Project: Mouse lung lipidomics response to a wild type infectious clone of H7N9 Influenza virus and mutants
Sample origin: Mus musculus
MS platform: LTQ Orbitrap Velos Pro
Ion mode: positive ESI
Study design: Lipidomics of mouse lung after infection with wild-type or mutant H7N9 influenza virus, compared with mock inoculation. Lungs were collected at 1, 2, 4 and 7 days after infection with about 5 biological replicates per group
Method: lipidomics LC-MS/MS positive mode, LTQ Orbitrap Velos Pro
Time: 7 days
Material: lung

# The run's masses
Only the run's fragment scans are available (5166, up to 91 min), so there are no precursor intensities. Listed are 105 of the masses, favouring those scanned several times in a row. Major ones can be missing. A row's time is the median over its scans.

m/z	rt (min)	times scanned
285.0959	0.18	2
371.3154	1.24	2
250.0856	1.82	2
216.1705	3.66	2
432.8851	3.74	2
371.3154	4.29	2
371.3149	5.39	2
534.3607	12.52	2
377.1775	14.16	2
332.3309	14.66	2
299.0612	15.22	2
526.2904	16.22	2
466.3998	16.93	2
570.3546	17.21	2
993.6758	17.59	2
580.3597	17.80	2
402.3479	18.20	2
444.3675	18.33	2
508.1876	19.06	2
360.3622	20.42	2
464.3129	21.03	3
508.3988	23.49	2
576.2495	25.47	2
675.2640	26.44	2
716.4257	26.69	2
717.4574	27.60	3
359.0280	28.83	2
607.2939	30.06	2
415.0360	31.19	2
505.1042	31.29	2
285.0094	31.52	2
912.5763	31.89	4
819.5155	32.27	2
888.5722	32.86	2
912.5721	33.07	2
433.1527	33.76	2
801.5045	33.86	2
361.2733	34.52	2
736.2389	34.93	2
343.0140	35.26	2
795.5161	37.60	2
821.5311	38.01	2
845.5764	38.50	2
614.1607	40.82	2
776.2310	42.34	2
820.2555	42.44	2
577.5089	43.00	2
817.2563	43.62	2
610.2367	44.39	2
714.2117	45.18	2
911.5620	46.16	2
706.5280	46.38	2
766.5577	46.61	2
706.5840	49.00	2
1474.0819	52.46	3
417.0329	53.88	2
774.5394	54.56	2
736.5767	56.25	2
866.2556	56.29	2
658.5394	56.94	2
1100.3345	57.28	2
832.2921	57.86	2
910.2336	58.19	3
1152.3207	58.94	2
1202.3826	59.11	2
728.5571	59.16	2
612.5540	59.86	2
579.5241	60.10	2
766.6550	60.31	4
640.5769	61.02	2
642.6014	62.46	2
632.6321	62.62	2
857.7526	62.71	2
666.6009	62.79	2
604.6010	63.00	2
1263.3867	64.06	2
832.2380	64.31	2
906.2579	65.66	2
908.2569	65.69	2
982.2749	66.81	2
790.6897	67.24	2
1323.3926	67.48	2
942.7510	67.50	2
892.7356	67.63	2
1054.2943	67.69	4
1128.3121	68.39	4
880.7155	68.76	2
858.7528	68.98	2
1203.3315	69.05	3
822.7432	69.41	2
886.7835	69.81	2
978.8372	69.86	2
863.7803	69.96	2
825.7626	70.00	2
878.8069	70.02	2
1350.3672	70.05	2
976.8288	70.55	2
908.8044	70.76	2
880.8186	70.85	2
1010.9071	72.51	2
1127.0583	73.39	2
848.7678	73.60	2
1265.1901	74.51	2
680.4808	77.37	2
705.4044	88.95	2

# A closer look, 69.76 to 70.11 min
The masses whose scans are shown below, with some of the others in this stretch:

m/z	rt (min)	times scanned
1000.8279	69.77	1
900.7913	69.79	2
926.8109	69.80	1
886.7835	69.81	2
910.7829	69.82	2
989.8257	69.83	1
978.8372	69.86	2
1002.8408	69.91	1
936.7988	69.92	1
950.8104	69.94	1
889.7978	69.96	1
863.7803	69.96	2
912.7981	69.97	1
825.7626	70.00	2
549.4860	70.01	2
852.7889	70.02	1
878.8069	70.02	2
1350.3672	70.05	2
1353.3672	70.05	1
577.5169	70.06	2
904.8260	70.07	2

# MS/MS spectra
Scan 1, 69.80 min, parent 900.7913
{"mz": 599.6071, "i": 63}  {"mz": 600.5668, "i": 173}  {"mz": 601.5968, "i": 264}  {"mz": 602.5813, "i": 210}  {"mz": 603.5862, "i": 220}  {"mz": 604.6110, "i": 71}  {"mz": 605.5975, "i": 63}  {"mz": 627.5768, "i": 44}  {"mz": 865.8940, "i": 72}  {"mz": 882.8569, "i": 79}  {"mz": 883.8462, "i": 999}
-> Tentative composition C57H104NO6+. What was isolated is the M+2 isotope of that ion.

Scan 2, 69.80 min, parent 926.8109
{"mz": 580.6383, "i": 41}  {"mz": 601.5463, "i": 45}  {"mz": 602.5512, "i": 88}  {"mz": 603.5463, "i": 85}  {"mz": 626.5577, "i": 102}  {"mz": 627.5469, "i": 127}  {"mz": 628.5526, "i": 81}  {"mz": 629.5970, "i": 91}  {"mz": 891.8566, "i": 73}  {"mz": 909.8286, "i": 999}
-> Tentative composition C57H109NNaO6+. Another ion of the same compound would help confirm this. Much of the strong signal is not assigned to this ion.

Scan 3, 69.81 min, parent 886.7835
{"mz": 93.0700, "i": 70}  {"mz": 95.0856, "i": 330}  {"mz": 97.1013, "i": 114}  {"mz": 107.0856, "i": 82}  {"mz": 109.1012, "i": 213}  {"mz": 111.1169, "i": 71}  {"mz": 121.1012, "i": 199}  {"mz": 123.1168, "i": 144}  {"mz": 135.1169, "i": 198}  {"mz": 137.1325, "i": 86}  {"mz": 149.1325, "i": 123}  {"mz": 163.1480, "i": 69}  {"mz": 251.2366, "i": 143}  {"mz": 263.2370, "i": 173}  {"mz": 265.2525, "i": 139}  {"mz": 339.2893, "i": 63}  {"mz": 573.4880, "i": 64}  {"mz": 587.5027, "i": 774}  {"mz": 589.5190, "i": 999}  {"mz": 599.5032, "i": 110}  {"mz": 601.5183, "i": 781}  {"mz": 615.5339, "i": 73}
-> Lipid: TG 53:4 (C56H100O6, [M+NH4]+).
Assigned peaks:
93.0700: C7H9+
95.0856: C7H11+
97.1013: C7H13+
107.0856: C8H11+
109.1012: C8H13+
111.1169: C8H15+
121.1012: C9H13+
123.1168: C9H15+
135.1169: C10H15+
137.1325: C10H17+
149.1325: C11H17+
163.1480: C12H19+
251.2366: C17H31O+
263.2370: C18H31O+
265.2525: C18H33O+
339.2893: C21H39O3+
573.4880: C37H65O4+
587.5027: C38H67O4+
589.5190: C38H69O4+
599.5032: C39H67O4+
601.5183: C39H69O4+
615.5339: C40H71O4+

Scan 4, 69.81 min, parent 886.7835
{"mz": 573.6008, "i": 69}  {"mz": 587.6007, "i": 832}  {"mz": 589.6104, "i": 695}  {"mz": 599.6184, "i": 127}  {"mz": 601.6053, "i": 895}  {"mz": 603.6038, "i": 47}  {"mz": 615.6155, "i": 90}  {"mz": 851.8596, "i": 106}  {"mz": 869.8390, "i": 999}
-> Tentative composition C56H104NO6+. This scan alone may not settle the call.

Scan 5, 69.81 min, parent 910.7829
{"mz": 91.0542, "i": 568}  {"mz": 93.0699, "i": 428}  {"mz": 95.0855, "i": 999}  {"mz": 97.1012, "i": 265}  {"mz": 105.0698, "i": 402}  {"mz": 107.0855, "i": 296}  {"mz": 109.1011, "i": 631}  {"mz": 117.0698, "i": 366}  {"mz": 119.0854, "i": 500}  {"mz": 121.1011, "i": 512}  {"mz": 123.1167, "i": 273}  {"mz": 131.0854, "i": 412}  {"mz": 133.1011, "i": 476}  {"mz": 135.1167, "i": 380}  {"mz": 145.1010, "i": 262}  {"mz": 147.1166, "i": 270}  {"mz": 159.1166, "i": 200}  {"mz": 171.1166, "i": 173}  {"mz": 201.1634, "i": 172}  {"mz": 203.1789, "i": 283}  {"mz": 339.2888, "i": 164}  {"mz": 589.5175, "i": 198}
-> Ion C58H104NO6+, likely [M+NH4]+ of C58H100O6; structure open. Likely class: Glycerolipids.
Assigned peaks:
91.0542: C7H7+
93.0699: C7H9+
95.0855: C7H11+
97.1012: C7H13+
105.0698: C8H9+
107.0855: C8H11+
109.1011: C8H13+
117.0698: C9H9+
119.0854: C9H11+
121.1011: C9H13+
123.1167: C9H15+
131.0854: C10H11+
133.1011: C10H13+
135.1167: C10H15+
145.1010: C11H13+
147.1166: C11H15+
159.1166: C12H15+
171.1166: C13H15+
201.1634: C15H21+
203.1789: C15H23+
339.2888: C21H39O3+
589.5175: C38H69O4+

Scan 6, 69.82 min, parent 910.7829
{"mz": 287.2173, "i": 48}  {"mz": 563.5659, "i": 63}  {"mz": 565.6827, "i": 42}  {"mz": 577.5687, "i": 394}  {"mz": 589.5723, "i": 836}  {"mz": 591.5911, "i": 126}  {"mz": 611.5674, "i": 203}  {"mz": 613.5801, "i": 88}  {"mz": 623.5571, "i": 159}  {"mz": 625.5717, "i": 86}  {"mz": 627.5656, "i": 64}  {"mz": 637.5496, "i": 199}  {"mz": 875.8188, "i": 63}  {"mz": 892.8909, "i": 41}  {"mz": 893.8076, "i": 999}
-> Tentative composition C58H104NO6+.

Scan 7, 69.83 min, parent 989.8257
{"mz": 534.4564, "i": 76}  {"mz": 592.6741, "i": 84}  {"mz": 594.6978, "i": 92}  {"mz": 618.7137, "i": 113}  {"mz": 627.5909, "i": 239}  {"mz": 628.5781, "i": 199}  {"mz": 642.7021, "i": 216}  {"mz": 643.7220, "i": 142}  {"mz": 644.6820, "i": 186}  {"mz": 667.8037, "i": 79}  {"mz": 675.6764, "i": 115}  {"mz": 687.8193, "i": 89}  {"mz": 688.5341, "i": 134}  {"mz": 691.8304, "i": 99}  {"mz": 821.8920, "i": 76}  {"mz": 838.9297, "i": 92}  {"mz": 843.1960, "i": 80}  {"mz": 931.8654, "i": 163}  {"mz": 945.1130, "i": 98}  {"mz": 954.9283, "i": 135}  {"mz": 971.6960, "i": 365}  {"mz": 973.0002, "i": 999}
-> Tentative composition C63H109N2O6+. Another ion of the same compound would help confirm this.

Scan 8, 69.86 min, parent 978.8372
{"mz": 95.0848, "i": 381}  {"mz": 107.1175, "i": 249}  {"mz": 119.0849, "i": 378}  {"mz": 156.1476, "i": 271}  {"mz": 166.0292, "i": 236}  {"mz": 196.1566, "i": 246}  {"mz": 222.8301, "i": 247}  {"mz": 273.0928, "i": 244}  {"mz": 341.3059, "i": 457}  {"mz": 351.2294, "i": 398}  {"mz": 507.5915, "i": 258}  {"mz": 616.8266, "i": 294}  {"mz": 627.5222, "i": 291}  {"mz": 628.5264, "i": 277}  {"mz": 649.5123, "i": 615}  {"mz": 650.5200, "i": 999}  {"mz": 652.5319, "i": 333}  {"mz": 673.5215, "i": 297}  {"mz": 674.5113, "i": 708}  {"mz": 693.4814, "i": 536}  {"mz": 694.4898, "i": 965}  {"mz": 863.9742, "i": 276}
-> Tentative composition C63H110NO6+. What was isolated is the M+2 isotope of that ion.

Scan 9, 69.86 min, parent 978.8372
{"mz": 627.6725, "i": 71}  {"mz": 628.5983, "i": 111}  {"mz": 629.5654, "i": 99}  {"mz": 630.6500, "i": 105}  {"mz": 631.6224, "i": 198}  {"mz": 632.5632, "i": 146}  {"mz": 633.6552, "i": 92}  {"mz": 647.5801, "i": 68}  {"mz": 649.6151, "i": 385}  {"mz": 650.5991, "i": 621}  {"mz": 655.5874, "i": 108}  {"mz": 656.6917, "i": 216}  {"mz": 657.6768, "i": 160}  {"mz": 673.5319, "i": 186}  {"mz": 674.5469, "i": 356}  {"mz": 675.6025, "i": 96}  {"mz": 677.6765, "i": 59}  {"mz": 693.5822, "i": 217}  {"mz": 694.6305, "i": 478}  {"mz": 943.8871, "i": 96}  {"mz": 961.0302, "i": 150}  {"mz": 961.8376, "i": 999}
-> Tentative composition C63H110NO6+. What was isolated is the M+2 isotope of that ion.

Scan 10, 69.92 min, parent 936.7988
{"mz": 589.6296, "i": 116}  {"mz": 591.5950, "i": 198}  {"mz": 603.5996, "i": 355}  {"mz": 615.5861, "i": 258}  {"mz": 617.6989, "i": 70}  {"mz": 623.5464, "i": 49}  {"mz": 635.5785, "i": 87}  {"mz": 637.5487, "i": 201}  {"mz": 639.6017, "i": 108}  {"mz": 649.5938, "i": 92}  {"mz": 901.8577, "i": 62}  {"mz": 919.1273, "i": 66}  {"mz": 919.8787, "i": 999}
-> Tentative composition C60H106NO6+.

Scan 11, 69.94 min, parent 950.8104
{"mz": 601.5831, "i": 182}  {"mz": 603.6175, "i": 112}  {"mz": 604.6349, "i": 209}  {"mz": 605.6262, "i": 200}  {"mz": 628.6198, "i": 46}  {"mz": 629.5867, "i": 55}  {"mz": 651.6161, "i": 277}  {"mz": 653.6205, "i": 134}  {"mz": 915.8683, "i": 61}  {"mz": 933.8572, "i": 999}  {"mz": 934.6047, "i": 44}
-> Tentative composition C61H108NO6+. This scan alone may not settle the call.

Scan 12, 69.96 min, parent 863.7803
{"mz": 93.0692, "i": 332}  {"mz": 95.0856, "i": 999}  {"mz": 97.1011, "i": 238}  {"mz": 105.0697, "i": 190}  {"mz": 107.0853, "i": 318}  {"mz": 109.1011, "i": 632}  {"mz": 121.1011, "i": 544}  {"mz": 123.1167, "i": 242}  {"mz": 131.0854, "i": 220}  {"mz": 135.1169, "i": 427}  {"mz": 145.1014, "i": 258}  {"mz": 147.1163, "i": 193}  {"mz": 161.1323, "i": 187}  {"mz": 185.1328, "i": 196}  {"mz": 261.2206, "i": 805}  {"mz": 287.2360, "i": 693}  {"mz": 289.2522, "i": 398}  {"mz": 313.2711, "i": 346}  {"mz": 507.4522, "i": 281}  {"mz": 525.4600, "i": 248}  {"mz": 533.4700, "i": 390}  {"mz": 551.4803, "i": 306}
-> By mass alone: 161.1323 C12H17+, 147.1163 C11H15+, 145.1014 C11H13+, 135.1169 C10H15+, 131.0854 C10H11+, 123.1167 C9H15+, 121.1011 C9H13+, 109.1011 C8H13+, 107.0853 C8H11+, 105.0697 C8H9+, 97.1011 C7H13+, 95.0856 C7H11+, 93.0692 C7H9+.

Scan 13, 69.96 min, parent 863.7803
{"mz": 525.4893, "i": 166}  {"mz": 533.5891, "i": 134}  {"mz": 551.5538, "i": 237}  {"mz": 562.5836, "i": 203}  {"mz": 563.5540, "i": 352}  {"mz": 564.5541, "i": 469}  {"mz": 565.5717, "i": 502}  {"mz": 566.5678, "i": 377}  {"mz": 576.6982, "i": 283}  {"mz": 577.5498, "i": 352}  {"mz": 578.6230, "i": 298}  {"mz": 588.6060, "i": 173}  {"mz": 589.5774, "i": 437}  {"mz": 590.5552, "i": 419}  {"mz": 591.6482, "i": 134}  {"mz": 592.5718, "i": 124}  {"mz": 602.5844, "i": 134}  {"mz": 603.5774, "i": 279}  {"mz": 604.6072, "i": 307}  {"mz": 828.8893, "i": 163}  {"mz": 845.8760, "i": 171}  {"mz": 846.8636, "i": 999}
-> Tentative composition C53H103N2O6+. Another ion of the same compound would help confirm this.

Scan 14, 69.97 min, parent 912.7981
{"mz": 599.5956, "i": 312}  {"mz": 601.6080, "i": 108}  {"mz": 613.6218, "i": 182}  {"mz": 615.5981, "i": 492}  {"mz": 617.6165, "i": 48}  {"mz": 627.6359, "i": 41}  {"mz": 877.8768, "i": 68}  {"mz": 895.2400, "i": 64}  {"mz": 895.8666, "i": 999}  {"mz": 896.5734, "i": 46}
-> Tentative composition C58H106NO6+.

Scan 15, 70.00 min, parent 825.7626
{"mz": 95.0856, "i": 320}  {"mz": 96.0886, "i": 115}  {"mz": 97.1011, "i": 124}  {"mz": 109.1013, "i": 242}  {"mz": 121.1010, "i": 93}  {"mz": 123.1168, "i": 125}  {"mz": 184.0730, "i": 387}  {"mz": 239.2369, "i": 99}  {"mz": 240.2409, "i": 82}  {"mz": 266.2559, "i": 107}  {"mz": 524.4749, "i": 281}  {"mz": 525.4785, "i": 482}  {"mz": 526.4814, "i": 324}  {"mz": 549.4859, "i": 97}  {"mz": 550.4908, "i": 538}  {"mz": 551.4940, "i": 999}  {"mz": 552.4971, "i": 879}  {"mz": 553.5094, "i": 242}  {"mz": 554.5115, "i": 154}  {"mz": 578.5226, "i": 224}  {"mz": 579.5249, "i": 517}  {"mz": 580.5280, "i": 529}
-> By mass alone: 123.1168 C9H15+, 121.1010 C9H13+, 109.1013 C8H13+, 97.1011 C7H13+, 95.0856 C7H11+.

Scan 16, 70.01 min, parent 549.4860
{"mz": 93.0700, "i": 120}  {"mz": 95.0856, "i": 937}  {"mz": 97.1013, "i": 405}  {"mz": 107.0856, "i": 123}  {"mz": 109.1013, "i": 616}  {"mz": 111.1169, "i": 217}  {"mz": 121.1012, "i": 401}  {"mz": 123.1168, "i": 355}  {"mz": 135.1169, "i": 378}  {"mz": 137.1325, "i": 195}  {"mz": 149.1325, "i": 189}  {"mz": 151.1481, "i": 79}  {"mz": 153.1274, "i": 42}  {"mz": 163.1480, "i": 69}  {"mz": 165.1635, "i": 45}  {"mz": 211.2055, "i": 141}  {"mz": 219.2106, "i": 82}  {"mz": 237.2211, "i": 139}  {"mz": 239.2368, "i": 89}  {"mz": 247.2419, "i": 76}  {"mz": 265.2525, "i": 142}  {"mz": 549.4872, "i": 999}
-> The ion is C35H65O4+. Likely class: Glycerolipids.
Assigned peaks:
93.0700: C7H9+
95.0856: C7H11+
97.1013: C7H13+
107.0856: C8H11+
109.1013: C8H13+
111.1169: C8H15+
121.1012: C9H13+
123.1168: C9H15+
135.1169: C10H15+
137.1325: C10H17+
149.1325: C11H17+
151.1481: C11H19+
153.1274: C10H17O+
163.1480: C12H19+
165.1635: C12H21+
211.2055: C14H27O+
219.2106: C16H27+
237.2211: C16H29O+
239.2368: C16H31O+
247.2419: C18H31+
265.2525: C18H33O+
549.4872: C35H65O4+ (precursor)

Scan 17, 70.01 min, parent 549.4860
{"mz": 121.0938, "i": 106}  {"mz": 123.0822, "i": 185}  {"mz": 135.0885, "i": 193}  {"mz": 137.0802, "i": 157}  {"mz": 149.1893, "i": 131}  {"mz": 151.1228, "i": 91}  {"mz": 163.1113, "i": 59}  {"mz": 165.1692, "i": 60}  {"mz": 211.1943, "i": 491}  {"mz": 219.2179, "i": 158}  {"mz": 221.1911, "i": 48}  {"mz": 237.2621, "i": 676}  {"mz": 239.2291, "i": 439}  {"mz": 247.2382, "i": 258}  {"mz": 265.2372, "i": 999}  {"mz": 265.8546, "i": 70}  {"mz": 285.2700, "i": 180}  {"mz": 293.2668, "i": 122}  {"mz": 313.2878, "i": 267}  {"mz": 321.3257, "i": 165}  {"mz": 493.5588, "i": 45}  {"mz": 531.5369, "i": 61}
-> The ion is C35H65O4+. This scan alone may not settle the call.

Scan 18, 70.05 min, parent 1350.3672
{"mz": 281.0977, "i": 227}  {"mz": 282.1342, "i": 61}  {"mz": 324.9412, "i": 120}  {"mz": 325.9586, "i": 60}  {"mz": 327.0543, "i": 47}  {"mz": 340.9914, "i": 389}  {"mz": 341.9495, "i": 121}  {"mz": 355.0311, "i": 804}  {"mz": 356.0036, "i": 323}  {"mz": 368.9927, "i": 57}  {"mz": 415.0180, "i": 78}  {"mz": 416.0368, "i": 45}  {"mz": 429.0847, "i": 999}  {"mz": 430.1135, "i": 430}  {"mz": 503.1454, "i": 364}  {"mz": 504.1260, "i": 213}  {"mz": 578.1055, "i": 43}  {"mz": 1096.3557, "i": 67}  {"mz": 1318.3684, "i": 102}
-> Likely siloxane background ion. This scan alone may not settle the call.

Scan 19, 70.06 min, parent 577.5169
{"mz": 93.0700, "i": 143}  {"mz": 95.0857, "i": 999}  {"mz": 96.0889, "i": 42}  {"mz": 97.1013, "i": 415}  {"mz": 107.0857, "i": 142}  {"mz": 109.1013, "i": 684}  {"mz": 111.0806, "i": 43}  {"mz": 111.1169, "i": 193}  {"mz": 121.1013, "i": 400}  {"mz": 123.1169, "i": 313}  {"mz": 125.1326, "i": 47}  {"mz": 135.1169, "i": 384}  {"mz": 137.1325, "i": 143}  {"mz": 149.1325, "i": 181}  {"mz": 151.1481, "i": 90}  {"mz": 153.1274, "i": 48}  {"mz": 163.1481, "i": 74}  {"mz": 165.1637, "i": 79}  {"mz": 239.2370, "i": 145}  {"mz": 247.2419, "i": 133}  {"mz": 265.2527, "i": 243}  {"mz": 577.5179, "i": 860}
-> The ion is C37H69O4+. Likely class: Glycerolipids.
Assigned peaks:
93.0700: C7H9+
95.0857: C7H11+
97.1013: C7H13+
107.0857: C8H11+
109.1013: C8H13+
111.0806: C7H11O+
111.1169: C8H15+
121.1013: C9H13+
123.1169: C9H15+
125.1326: C9H17+
135.1169: C10H15+
137.1325: C10H17+
149.1325: C11H17+
151.1481: C11H19+
153.1274: C10H17O+
163.1481: C12H19+
165.1637: C12H21+
239.2370: C16H31O+
247.2419: C18H31+
265.2527: C18H33O+
577.5179: C37H69O4+ (precursor)

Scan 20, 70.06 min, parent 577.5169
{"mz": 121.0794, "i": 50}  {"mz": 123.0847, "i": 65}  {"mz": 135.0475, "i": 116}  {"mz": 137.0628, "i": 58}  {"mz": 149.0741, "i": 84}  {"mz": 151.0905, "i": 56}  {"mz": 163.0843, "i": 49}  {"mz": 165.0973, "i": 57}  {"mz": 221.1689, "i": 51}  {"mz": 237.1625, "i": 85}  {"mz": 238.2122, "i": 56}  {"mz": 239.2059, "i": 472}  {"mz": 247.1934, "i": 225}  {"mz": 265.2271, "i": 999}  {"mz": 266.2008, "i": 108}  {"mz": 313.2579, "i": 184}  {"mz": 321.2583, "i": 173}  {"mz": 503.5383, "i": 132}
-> The ion is C37H69O4+. This scan alone may not settle the call.

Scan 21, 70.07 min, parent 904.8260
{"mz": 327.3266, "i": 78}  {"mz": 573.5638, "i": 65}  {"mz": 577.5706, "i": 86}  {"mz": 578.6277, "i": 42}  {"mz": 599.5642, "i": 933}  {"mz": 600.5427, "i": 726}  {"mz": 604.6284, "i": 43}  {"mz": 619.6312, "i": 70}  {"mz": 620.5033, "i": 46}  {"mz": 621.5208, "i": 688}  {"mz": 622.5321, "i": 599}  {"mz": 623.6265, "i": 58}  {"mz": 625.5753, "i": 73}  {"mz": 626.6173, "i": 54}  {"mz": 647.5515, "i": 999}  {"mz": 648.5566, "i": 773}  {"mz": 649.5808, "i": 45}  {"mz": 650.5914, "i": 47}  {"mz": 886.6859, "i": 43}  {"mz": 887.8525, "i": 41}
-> Tentative composition C57H110NO6+. This scan alone may not settle the call.

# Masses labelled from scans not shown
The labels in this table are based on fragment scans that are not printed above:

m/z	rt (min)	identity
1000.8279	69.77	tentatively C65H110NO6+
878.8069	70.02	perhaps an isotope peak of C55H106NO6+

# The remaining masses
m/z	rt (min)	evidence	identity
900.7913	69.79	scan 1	perhaps an isotope peak of C57H104NO6+
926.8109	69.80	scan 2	tentatively C57H109NNaO6+ (the spectrum may be mixed)
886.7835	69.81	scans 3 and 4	TG 53:4, C56H100O6 [M+NH4]+
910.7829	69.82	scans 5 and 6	probably C58H100O6 [M+NH4]+
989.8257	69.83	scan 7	tentatively C63H109N2O6+
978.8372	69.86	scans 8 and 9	perhaps an isotope peak of C63H110NO6+
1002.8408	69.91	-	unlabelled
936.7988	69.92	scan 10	tentatively C60H106NO6+
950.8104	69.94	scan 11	tentatively C61H108NO6+
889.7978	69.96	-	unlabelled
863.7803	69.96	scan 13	tentatively C53H103N2O6+
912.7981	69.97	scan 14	tentatively C58H106NO6+
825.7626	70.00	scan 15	unlabelled
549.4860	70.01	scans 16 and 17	C35H65O4+
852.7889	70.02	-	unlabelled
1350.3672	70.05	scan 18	probably a siloxane background ion
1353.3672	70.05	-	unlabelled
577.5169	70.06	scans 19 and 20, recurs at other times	C37H69O4+ (perhaps background, or a peak's tail)
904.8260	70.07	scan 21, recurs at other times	tentatively C57H110NO6+ (perhaps background, or a peak's tail)